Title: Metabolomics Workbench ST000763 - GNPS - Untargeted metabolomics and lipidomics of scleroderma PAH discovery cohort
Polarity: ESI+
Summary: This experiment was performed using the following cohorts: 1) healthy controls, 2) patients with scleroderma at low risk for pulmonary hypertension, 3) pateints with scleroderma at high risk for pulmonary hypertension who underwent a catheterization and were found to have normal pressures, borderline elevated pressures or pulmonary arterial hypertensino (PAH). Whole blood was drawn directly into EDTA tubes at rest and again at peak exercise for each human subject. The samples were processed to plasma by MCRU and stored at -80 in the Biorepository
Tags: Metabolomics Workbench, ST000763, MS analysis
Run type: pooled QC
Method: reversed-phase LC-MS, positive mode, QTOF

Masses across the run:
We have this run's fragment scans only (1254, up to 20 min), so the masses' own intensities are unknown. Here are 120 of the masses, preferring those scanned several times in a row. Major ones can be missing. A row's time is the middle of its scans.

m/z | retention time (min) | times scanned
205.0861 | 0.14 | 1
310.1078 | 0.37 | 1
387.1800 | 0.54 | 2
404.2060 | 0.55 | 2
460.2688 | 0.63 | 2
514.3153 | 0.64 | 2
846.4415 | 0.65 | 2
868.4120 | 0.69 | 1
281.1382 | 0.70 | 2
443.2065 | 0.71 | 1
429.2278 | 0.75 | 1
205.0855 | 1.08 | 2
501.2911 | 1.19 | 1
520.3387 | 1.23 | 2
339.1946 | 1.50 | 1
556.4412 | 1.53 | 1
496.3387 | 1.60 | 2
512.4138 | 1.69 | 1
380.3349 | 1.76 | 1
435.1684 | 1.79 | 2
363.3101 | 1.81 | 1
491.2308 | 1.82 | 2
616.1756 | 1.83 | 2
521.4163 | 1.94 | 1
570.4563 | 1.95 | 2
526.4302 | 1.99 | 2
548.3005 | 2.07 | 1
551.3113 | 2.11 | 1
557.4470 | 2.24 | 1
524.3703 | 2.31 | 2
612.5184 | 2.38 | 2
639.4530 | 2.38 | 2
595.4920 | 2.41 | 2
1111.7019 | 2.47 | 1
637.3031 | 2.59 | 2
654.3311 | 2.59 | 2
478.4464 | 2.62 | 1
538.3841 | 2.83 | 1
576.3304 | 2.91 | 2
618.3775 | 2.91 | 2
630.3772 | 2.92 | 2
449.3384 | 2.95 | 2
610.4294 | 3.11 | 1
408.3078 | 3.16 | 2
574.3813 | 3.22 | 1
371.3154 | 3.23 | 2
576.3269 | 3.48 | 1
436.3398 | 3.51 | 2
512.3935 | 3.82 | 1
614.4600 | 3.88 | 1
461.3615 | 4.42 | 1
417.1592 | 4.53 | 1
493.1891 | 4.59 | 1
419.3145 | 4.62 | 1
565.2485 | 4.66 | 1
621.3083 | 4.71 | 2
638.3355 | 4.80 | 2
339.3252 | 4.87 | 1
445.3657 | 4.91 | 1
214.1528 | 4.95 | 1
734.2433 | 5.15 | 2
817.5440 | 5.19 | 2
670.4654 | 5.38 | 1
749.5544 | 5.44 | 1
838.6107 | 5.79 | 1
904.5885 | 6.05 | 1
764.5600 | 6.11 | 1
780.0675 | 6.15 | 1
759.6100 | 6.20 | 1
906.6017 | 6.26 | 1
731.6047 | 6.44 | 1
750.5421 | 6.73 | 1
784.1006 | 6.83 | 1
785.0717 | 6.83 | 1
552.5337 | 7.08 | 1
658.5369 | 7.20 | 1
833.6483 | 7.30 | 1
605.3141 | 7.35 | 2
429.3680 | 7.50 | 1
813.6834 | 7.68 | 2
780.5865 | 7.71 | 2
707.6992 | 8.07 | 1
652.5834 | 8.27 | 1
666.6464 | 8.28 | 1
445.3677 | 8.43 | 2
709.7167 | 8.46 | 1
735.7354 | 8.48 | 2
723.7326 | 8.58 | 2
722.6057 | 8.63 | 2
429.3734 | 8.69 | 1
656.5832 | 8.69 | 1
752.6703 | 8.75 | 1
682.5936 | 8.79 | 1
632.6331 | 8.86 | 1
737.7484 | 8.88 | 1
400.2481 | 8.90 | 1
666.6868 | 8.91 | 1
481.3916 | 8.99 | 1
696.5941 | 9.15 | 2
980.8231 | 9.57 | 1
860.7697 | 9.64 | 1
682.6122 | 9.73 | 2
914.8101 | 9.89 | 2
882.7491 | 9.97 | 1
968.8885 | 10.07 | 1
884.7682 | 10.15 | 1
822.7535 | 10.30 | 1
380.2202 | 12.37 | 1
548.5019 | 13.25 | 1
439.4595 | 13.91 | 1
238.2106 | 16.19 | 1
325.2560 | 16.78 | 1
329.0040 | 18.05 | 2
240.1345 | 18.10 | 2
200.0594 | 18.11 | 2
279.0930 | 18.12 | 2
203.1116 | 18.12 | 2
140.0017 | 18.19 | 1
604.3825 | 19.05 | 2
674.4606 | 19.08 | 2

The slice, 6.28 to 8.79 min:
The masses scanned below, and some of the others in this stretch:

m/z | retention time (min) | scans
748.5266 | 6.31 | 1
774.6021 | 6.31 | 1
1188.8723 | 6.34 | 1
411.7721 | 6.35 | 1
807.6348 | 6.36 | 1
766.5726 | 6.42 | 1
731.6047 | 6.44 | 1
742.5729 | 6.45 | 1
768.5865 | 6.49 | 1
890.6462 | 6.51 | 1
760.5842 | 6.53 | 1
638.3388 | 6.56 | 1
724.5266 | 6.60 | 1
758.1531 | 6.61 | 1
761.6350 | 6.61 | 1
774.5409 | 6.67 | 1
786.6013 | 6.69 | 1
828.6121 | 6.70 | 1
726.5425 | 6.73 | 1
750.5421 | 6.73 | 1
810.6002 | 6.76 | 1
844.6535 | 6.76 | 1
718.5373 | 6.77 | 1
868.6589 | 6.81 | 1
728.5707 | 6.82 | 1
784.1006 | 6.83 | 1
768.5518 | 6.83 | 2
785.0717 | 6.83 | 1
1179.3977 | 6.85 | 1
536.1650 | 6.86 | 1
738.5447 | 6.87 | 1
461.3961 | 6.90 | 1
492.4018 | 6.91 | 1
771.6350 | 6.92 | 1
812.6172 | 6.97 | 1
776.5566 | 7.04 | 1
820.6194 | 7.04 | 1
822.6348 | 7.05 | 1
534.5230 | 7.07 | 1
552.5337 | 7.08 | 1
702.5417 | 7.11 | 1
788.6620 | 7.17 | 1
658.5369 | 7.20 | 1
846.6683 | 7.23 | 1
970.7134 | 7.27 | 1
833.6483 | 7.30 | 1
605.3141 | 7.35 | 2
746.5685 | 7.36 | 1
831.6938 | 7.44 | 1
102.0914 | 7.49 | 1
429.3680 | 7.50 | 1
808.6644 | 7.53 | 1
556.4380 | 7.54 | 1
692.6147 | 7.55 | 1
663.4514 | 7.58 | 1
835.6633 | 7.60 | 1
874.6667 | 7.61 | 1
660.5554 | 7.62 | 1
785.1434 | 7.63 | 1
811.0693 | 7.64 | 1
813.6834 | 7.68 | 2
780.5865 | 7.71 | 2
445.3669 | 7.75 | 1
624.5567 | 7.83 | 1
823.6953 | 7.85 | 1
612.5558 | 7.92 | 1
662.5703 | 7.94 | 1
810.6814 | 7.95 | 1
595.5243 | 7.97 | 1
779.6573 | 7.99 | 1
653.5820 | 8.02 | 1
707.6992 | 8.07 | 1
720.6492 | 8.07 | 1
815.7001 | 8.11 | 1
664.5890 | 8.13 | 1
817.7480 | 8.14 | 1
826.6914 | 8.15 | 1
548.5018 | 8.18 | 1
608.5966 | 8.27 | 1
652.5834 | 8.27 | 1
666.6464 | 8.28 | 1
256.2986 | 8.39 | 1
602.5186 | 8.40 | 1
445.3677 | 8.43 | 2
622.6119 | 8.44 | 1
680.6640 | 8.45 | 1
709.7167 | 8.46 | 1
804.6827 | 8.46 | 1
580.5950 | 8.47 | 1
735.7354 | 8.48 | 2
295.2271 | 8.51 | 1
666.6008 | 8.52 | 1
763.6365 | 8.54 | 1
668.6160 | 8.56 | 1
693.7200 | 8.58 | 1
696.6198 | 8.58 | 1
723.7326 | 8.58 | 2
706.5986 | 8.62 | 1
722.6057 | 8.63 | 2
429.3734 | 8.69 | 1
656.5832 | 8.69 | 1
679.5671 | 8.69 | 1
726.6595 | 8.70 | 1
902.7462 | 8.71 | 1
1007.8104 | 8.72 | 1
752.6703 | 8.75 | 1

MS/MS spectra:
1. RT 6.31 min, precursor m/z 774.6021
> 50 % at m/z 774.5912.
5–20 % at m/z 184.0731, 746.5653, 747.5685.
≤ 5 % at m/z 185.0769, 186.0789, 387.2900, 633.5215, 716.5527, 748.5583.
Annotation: Fragments are those of a phosphatidylcholine. Mass fits PC 35:1, C43H84NO8P, as [M+H]+.
Peak formulas, by exact mass:
184.0731: C5H15NO4P+
387.2900: C25H39O3+
633.5215: C36H74O6P+

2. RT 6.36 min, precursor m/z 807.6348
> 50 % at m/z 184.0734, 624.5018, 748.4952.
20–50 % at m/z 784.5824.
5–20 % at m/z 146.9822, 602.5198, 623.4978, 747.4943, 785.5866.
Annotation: Ion formula C45H89N2NaO6P+; adduct and structure open. This ion alone may not settle the call. Estimated probability 0.96.
Peak formulas, by exact mass:
146.9822: C2H5NaO4P+
624.5018: C36H69N2O4P+•

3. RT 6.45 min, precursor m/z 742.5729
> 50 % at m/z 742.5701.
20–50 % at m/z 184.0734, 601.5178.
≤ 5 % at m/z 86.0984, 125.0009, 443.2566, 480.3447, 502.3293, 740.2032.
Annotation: Level 3: PC O-34:3 | C42H80NO7P | [M+H]+. Sum composition; the individual chains are not resolved.
Peak formulas, by exact mass:
125.0009: C2H6O4P+
184.0734: C5H15NO4P+
480.3447: C24H51NO6P+
502.3293: C26H49NO6P+
601.5178: C39H69O4+
742.5701: C42H81NO7P+ precursor

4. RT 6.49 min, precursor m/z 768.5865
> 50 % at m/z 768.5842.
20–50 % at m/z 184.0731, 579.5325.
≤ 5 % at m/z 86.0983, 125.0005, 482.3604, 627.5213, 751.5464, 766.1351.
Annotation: Lipid: PC O-36:4 (C44H82NO7P, [M+H]+). Only the total of carbons and double bonds is known.
Peak formulas, by exact mass:
125.0005: C2H6O4P+
184.0731: C5H15NO4P+
482.3604: C24H53NO6P+
579.5325: C37H71O4+
768.5842: C44H83NO7P+ precursor

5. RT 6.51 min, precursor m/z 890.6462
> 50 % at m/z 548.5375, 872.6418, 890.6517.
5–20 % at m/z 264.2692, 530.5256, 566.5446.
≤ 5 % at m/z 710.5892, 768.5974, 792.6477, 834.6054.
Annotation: Mass differences fit H2O to 872.6418, C12H20O10 to 566.5446.

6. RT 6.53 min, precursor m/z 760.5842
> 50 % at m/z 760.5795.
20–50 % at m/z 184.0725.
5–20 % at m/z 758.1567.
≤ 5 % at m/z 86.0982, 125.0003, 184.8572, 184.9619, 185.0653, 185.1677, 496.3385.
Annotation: PC 34:1, C42H82NO8P, [M+H]+; phosphatidylcholine by its class-specific fragments. Only the total of carbons and double bonds is known.
Peak formulas, by exact mass:
125.0003: C2H6O4P+
496.3385: C24H51NO7P+
760.5795: C42H83NO8P+ precursor

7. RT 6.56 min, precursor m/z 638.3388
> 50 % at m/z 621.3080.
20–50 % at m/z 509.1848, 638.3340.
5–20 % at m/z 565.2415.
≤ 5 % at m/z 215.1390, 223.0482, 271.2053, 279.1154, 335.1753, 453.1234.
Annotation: Best ion formula, uncertain: C33H54NO7P2+. Estimated probability 0.59.
Structure candidates for C33H50O7P2 [M+NH4]+, most likely first:
0.39 CC(C)(C)c1ccc(OP2OCC3(CO2)COP(=O)(Oc2ccc(C(C)(C)C)cc2C(C)(C)C)OC3)c(C(C)(C)C)c1
0.61 not listed
Peak formulas, by exact mass:
335.1753: C12H33O6P2+
453.1234: C21H27O7P2+
509.1848: C25H35O7P2+
621.3080: C33H51O7P2+
638.3340: C33H54NO7P2+ precursor

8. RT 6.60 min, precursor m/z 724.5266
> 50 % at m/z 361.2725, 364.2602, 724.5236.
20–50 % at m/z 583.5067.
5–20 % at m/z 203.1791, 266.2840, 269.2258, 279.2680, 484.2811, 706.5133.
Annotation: C41H74NO7P, seen as [M+H]+: PE O-36:5. Sum composition; the individual chains are not resolved. Compound class: ether phosphatidylethanolamine.
Peak formulas, by exact mass:
203.1791: C15H23+
266.2840: C18H36N+
269.2258: C20H29+
279.2680: C19H35O+
361.2725: C23H37O3+
364.2602: C18H39NO4P+
484.2811: C25H43NO6P+
583.5067: C39H67O3+
724.5236: C41H75NO7P+ precursor

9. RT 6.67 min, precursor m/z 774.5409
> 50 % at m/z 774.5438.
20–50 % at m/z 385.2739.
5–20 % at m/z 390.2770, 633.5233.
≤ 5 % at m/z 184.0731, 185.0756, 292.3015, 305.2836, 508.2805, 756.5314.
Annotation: Ion formula C45H77NO7P+; adduct and structure open. Estimated probability 1.00. Likely class: Glycerophospholipids.
Peak formulas, by exact mass:
184.0731: C5H15NO4P+
390.2770: C20H41NO4P+
508.2805: C27H43NO6P+
774.5438: C45H77NO7P+ precursor

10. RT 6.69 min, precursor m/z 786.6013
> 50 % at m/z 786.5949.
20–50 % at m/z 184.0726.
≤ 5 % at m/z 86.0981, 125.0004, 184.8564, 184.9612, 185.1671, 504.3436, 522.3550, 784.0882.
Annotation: PC 36:2, C44H84NO8P, [M+H]+; phosphatidylcholine by its class-specific fragments. Sum composition; the individual chains are not resolved.
Peak formulas, by exact mass:
125.0004: C2H6O4P+
184.0726: C5H15NO4P+
522.3550: C26H53NO7P+
786.5949: C44H85NO8P+ precursor

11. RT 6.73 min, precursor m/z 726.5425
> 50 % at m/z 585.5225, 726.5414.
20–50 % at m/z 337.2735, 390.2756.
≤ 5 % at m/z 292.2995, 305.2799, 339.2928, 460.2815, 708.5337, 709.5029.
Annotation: [M+H]+ of PE O-36:4, C41H76NO7P. Estimated probability 0.99.
Peak formulas, by exact mass:
337.2735: C21H37O3+
390.2756: C20H41NO4P+
460.2815: C23H43NO6P+
585.5225: C39H69O3+
726.5414: C41H77NO7P+ precursor

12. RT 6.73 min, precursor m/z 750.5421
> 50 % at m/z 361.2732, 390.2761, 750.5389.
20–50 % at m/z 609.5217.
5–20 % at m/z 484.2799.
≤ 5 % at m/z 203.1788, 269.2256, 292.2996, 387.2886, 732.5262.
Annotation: Level 3: C43H76NO7P | [M+H]+ | PE O-38:6 or isomer. Sum composition; the individual chains are not resolved. Compound class: ether phosphatidylethanolamine.
Peak formulas, by exact mass:
203.1788: C15H23+
269.2256: C20H29+
292.2996: C20H38N+
361.2732: C23H37O3+
387.2886: C25H39O3+
390.2761: C20H41NO4P+
750.5389: C43H77NO7P+ precursor

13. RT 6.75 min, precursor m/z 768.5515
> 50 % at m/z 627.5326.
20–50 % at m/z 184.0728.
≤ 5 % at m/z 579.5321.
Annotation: Ion formula C43H79NO8P+; adduct and structure open. Estimated probability 0.94. Likely class: Glycerophospholipids.
Peak formulas, by exact mass:
184.0728: C5H15NO4P+
627.5326: C41H71O4+

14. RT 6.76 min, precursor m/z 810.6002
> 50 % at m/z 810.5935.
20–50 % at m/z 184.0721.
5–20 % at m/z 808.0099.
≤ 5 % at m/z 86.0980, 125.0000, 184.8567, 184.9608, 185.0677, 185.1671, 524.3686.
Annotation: Fragments are those of a phosphatidylcholine. Mass fits PC 38:4, C46H84NO8P, as [M+H]+.
Peak formulas, by exact mass:
125.0000: C2H6O4P+
810.5935: C46H85NO8P+ precursor

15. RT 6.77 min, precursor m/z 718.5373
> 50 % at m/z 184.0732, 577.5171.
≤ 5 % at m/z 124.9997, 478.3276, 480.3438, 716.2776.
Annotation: Ion formula C39H77NO8P+; adduct and structure open. Estimated probability 0.99. Likely class: Glycerophospholipids.
Peak formulas, by exact mass:
184.0732: C5H15NO4P+
577.5171: C37H69O4+

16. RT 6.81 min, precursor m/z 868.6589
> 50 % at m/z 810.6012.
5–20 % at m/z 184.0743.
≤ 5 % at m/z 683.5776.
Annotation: Best ion formula, uncertain: C49H92N2O8P+.

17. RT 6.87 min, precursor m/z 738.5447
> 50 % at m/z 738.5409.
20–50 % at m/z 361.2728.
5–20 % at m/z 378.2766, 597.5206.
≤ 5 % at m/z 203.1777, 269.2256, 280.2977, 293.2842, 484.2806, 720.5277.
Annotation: Likely formula C42H76NO7P ([M+H]+, ion C42H77NO7P+). Estimated probability 0.99. Likely class: Glycerophospholipids.
Peak formulas, by exact mass:
269.2256: C20H29+
293.2842: C20H37O+
361.2728: C23H37O3+
378.2766: C19H41NO4P+
484.2806: C25H43NO6P+
738.5409: C42H77NO7P+ precursor

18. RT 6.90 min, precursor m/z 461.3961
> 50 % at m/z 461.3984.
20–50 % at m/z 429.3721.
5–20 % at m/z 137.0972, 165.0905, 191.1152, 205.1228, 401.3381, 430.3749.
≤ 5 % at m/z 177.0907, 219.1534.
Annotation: Mass differences fit CH4O to 429.3721. Low-mass fragments fit 137.0972 C9H13O+.

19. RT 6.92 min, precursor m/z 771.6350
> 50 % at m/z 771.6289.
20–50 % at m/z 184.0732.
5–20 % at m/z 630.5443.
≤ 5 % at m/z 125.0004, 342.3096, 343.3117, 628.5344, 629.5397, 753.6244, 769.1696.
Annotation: Lipid: SM 39:2;O2 (C44H87N2O6P, [M+H]+). Only the total of carbons and double bonds is known.
Peak formulas, by exact mass:
184.0732: C5H15NO4P+
753.6244: C44H86N2O5P+

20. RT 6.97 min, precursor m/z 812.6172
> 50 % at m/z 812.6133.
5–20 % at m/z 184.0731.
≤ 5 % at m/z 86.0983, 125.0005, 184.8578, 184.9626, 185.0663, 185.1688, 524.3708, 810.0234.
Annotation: Level 3: PC 38:3 | C46H86NO8P | [M+H]+. Sum composition; the individual chains are not resolved.
Peak formulas, by exact mass:
125.0005: C2H6O4P+
184.0731: C5H15NO4P+
524.3708: C26H55NO7P+
812.6133: C46H87NO8P+ precursor

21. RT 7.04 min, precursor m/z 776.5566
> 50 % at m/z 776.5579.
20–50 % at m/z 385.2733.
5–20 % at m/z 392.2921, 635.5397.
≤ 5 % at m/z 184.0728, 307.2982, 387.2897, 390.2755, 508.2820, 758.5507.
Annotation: Ion formula C45H79NO7P+; adduct and structure open. Estimated probability 1.00. Likely class: Glycerophospholipids.
Peak formulas, by exact mass:
184.0728: C5H15NO4P+
387.2897: C25H39O3+
390.2755: C20H41NO4P+
392.2921: C20H43NO4P+
508.2820: C27H43NO6P+
635.5397: C43H71O3+
758.5507: C45H77NO6P+
776.5579: C45H79NO7P+ precursor

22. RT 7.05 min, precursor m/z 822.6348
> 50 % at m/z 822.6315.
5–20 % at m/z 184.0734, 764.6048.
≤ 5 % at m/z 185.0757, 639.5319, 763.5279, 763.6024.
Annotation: [M+H]+ of PC O-40:5, C48H88NO7P (rule-based lipid annotation).
Peak formulas, by exact mass:
184.0734: C5H15NO4P+
639.5319: C35H76O7P+
763.6024: C46H84O6P+
764.6048: C46H85O6P+•
822.6315: C48H89NO7P+ precursor

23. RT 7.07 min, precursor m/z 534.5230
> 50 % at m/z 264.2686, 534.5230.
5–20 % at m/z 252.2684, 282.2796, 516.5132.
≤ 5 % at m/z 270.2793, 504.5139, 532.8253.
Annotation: Ion formula C35H68NO2+; adduct and structure open. Estimated probability 1.00. Likely class: Sphingolipids.
Peak formulas, by exact mass:
252.2684: C17H34N+
264.2686: C18H34N+
282.2796: C18H36NO+
504.5139: C34H66NO+
516.5132: C35H66NO+
534.5230: C35H68NO2+ precursor

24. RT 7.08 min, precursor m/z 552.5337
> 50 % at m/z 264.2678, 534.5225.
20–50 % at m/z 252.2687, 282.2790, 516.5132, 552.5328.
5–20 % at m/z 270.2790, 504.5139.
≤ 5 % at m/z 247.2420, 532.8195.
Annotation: Level 3: Cer 18:1;O2/17:0 | C35H69NO3 | [M+H]+. Double-bond positions are not determined.
Peak formulas, by exact mass:
252.2687: C17H34N+
264.2678: C18H34N+
270.2790: C17H36NO+
282.2790: C18H36NO+
504.5139: C34H66NO+
516.5132: C35H66NO+
534.5225: C35H68NO2+
552.5328: C35H70NO3+ precursor

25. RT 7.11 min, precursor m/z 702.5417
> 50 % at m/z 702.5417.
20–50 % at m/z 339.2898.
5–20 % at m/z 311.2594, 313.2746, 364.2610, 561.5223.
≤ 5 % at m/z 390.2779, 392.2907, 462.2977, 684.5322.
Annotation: Likely formula C39H76NO7P ([M+H]+, ion C39H77NO7P+). Estimated probability 1.00. Likely class: Glycerophospholipids.
Peak formulas, by exact mass:
311.2594: C19H35O3+
313.2746: C19H37O3+
339.2898: C21H39O3+
364.2610: C18H39NO4P+
390.2779: C20H41NO4P+
462.2977: C23H45NO6P+
561.5223: C37H69O3+
684.5322: C39H75NO6P+
702.5417: C39H77NO7P+ precursor

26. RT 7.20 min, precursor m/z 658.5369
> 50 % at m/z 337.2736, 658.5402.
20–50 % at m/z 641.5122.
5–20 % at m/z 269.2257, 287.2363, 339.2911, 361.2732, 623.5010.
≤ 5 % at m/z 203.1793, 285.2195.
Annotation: The fragments point to diacylglycerol: DG 18:2_20:4, C41H68O5, [M+NH4]+.
Peak formulas, by exact mass:
203.1793: C15H23+
269.2257: C20H29+
287.2363: C20H31O+
337.2736: C21H37O3+
339.2911: C21H39O3+
361.2732: C23H37O3+
623.5010: C41H67O4+
641.5122: C41H69O5+
658.5402: C41H72NO5+ precursor

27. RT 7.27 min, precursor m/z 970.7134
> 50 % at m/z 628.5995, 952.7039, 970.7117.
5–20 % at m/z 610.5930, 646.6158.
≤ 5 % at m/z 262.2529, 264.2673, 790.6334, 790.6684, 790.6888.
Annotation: Tentative: Hex2Cer 42:3;O2 (C54H99NO13, [M+H]+). Belongs to dihexosylceramide.
Peak formulas, by exact mass:
262.2529: C18H32N+
610.5930: C42H76NO+
646.6158: C42H80NO3+
970.7117: C54H100NO13+ precursor

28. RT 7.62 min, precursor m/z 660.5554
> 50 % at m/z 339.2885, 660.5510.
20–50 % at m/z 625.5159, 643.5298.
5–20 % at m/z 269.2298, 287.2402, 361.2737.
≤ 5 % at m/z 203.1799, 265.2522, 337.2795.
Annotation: Formula C39H75NO5 ([M+Na]+), rings plus double bonds: 3. No structure assigned.
Peak formulas, by exact mass:
203.1799: C15H23+
643.5298: C39H72NaO5+
660.5510: C39H75NNaO5+ precursor

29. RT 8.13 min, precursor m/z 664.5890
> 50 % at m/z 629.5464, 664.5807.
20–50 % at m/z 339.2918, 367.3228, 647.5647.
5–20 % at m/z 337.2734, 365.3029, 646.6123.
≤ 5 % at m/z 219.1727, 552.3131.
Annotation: Level 4: C41H78NO5+.
Peak formulas, by exact mass:
337.2734: C21H37O3+
367.3228: C23H43O3+
647.5647: C41H75O5+
664.5807: C41H78NO5+ precursor

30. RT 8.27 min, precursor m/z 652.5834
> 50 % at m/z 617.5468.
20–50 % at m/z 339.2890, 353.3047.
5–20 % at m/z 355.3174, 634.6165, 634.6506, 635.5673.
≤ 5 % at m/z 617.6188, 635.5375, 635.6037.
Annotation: diacylglycerol; DG 18:1_19:1; C40H74O5; [M+NH4]+.
Peak formulas, by exact mass:
339.2890: C21H39O3+
353.3047: C22H41O3+

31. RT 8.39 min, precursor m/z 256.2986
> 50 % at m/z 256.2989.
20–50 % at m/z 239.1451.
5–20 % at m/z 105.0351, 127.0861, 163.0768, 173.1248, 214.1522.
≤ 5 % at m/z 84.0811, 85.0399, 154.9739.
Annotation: No confident match or formula.

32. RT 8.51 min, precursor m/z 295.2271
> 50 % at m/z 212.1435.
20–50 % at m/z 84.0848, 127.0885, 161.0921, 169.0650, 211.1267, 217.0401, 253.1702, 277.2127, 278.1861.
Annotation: Ion formula C18H31O3+; adduct and structure open. This scan alone may not settle the call.

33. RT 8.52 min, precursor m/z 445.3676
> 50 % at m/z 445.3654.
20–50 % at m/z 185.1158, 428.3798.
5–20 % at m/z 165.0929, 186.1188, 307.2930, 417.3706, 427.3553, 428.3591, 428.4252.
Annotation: Best ion formula, uncertain: C29H49O3+. This scan alone may not settle the call.

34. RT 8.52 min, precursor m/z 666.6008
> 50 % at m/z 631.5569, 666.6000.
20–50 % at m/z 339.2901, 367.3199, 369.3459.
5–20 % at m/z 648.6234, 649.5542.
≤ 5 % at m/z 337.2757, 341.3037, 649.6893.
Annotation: Ion formula C41H80NO5+; adduct and structure open.

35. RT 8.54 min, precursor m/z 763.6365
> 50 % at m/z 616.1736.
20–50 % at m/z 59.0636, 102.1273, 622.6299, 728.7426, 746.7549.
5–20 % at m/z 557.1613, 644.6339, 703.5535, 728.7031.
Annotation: Low-mass fragments fit 102.1273 C6H16N+.

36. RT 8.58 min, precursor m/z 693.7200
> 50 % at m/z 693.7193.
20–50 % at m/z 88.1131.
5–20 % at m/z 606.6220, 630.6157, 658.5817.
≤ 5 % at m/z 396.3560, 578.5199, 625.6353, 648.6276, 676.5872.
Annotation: Reads as inorganic or metal-containing ion. This scan alone may not settle the call. Estimated probability 0.78.

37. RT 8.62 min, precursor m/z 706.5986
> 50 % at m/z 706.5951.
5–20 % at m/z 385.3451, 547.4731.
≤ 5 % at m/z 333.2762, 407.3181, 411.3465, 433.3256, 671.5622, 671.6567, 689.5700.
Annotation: Lipid: TG 40:3 (C43H76O6, [M+NH4]+).
Peak formulas, by exact mass:
385.3451: C27H45O+
407.3181: C25H43O4+
411.3465: C25H47O4+
547.4731: C35H63O4+
671.5622: C43H75O5+
689.5700: C43H77O6+
706.5951: C43H80NO6+ precursor

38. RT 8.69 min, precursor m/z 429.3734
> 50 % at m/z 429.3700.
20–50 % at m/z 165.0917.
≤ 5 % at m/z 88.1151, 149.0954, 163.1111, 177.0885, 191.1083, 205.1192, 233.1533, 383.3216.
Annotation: Formula candidates: C29H49O2+ 0.76. If C29H49O2+: fragments: 233.1533 C15H21O2+, 165.0917 C10H13O2+, 163.1111 C11H15O+, 149.0954 C10H13O+.

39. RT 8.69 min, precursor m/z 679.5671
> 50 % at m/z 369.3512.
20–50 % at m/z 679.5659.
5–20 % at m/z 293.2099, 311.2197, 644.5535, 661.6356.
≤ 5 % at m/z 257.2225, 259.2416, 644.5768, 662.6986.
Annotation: Best ion formula, uncertain: C45H75O4+. Estimated probability 0.71. Likely class: Steroids and steroid derivatives. This scan alone may not settle the call.
Peak formulas, by exact mass:
293.2099: C18H29O3+
369.3512: C27H45+
679.5659: C45H75O4+ precursor

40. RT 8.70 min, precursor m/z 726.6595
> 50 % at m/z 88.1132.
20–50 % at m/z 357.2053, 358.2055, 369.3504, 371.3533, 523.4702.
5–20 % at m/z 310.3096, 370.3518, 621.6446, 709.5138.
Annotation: Ion formula C44H88NO6+; adduct and structure open. Estimated probability 0.97. Likely class: Glycerolipids.
Peak formulas, by exact mass:
310.3096: C20H40NO+
369.3504: C27H45+
371.3533: C23H47O3+
523.4702: C33H63O4+

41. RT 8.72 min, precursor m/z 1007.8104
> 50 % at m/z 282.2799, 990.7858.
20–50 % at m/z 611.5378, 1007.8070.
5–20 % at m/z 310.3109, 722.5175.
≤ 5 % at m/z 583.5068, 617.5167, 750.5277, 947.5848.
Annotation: Best ion formula, uncertain: C59H112N2O8P+. Estimated probability 0.65.
Structure candidates for C59H108NO8P [M+NH4]+, most likely first:
0.27 CCCCCC=CCC=CCC=CCC=CCCCC(=O)OC(COC=CCCCCCCCCCCCCCCCC)COP(=O)(O)OCCNC(=O)CCCCCCCCCCCCCCC
0.07 CCC=CCC=CCC=CCC=CCC=CCCCCCCCCCCCCCCCCCCCCCC(=O)OCC(O)COP(=O)(O)OCCNC(=O)CCCCCCCCCCCCCCC
0.66 not listed
Peak formulas, by exact mass:
282.2799: C18H36NO+
310.3109: C20H40NO+
990.7858: C59H109NO8P+
1007.8070: C59H112N2O8P+ precursor

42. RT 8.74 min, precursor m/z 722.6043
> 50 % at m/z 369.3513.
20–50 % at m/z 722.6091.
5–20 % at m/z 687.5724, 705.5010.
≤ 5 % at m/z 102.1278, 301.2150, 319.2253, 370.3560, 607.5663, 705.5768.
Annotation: Likely the lipid CE 20:4;O2 (C47H76O4, [M+NH4]+). Estimated probability 0.87.
Peak formulas, by exact mass:
369.3513: C27H45+
687.5724: C47H75O3+
722.6091: C47H80NO4+ precursor

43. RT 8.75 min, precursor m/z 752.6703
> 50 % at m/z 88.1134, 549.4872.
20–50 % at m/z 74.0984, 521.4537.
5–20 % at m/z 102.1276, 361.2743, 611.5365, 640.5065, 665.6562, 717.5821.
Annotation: Best ion formula, uncertain: C46H90NO6+.

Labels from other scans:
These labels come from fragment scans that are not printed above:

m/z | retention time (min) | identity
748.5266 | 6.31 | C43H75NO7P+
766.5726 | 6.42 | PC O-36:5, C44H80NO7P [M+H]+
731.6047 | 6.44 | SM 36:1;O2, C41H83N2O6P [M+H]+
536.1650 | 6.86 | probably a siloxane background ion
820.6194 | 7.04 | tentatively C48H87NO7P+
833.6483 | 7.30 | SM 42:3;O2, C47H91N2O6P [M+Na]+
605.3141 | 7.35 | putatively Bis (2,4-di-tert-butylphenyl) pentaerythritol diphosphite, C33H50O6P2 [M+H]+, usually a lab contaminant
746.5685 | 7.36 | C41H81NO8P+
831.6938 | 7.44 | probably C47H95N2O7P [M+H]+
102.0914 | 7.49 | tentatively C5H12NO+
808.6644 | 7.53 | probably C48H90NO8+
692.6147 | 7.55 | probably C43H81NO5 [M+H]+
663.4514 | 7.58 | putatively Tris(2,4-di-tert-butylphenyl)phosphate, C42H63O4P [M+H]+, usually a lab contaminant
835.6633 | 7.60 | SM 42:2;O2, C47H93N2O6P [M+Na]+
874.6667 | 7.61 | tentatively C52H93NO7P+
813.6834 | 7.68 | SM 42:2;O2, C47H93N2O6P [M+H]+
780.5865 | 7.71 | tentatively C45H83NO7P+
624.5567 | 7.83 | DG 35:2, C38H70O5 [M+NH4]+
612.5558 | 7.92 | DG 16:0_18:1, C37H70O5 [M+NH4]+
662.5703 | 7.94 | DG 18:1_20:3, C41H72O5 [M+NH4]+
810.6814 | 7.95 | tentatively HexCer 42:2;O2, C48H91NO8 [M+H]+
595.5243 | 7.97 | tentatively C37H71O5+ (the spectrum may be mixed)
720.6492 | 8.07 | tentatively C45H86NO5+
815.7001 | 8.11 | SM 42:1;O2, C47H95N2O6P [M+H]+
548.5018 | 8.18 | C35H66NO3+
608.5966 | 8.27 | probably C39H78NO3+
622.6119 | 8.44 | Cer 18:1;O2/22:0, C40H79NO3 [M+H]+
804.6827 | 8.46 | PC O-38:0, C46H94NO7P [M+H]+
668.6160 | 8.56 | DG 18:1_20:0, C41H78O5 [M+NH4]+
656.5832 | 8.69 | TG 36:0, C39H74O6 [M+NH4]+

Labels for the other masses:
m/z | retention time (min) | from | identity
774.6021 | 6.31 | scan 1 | PC 35:1, C43H84NO8P [M+H]+
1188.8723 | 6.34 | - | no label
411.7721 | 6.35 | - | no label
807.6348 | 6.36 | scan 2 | probably C45H89N2NaO6P+
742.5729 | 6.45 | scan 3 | PC O-34:3, C42H80NO7P [M+H]+
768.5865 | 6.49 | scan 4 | PC O-36:4, C44H82NO7P [M+H]+
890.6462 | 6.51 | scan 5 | no label
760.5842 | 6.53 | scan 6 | PC 34:1, C42H82NO8P [M+H]+
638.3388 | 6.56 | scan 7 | tentatively C33H54NO7P2+
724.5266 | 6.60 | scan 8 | putatively PE O-36:5, C41H74NO7P [M+H]+
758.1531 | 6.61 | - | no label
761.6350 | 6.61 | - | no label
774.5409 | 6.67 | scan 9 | C45H77NO7P+
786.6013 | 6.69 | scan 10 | PC 36:2, C44H84NO8P [M+H]+
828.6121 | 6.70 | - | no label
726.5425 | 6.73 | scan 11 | PE O-36:4, C41H76NO7P [M+H]+
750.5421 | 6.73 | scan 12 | tentatively PE O-38:6 or an isomer, C43H76NO7P [M+H]+
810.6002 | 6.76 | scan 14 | PC 38:4, C46H84NO8P [M+H]+
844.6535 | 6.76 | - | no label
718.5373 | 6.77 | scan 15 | C39H77NO8P+
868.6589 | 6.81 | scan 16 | perhaps an isotope peak of C49H92N2O8P+
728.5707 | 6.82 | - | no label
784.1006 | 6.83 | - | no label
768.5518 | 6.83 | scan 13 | C43H79NO8P+
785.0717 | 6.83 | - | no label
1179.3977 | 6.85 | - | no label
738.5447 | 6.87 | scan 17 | probably C42H76NO7P [M+H]+
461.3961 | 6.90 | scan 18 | no label
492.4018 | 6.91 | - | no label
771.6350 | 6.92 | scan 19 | SM 39:2;O2, C44H87N2O6P [M+H]+
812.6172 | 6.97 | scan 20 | PC 38:3, C46H86NO8P [M+H]+
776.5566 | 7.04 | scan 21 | C45H79NO7P+
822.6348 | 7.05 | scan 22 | PC O-40:5, C48H88NO7P [M+H]+
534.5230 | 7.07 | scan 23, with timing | probably [M+H-H2O]+ of the molecule that gives 552.5337 (Cer 18:1;O2/17:0)
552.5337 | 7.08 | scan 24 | Cer 18:1;O2/17:0, C35H69NO3 [M+H]+
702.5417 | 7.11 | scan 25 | probably C39H76NO7P [M+H]+
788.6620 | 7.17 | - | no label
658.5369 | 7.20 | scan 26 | DG 18:2_20:4, C41H68O5 [M+NH4]+
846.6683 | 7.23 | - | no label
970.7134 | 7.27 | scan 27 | tentatively Hex2Cer 42:3;O2 or an isomer, C54H99NO13 [M+H]+
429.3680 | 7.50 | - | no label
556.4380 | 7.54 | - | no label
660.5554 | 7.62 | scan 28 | probably C39H75NO5 [M+Na]+
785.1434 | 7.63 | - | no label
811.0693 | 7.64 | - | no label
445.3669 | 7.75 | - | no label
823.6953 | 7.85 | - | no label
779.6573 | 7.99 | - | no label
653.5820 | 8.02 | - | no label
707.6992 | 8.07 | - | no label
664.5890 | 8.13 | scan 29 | C41H78NO5+
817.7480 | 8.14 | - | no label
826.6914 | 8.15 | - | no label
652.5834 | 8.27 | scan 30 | DG 18:1_19:1, C40H74O5 [M+NH4]+
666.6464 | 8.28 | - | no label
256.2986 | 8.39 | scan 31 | no label
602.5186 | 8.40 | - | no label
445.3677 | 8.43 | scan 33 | tentatively C29H49O3+
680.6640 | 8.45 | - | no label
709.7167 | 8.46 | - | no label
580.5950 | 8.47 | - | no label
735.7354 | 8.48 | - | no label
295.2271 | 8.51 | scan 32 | probably C18H31O3+
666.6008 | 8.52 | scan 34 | probably C41H80NO5+
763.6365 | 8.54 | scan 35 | no label
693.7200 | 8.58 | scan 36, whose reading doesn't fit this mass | no label
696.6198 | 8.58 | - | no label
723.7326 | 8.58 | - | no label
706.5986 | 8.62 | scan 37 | TG 40:3, C43H76O6 [M+NH4]+
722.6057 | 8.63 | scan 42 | likely CE 20:4;O2, C47H76O4 [M+NH4]+
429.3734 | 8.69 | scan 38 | no label
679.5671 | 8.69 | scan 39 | tentatively C45H75O4+
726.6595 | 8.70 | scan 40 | C44H88NO6+
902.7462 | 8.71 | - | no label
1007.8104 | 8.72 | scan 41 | tentatively C59H112N2O8P+
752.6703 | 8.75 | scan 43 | tentatively C46H90NO6+

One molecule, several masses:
- At 7.08 min, 2 masses probably come from one molecule, Cer 18:1;O2/17:0 (C35H69NO3): 552.5337 [M+H]+ and 534.5230 [M+H-H2O]+.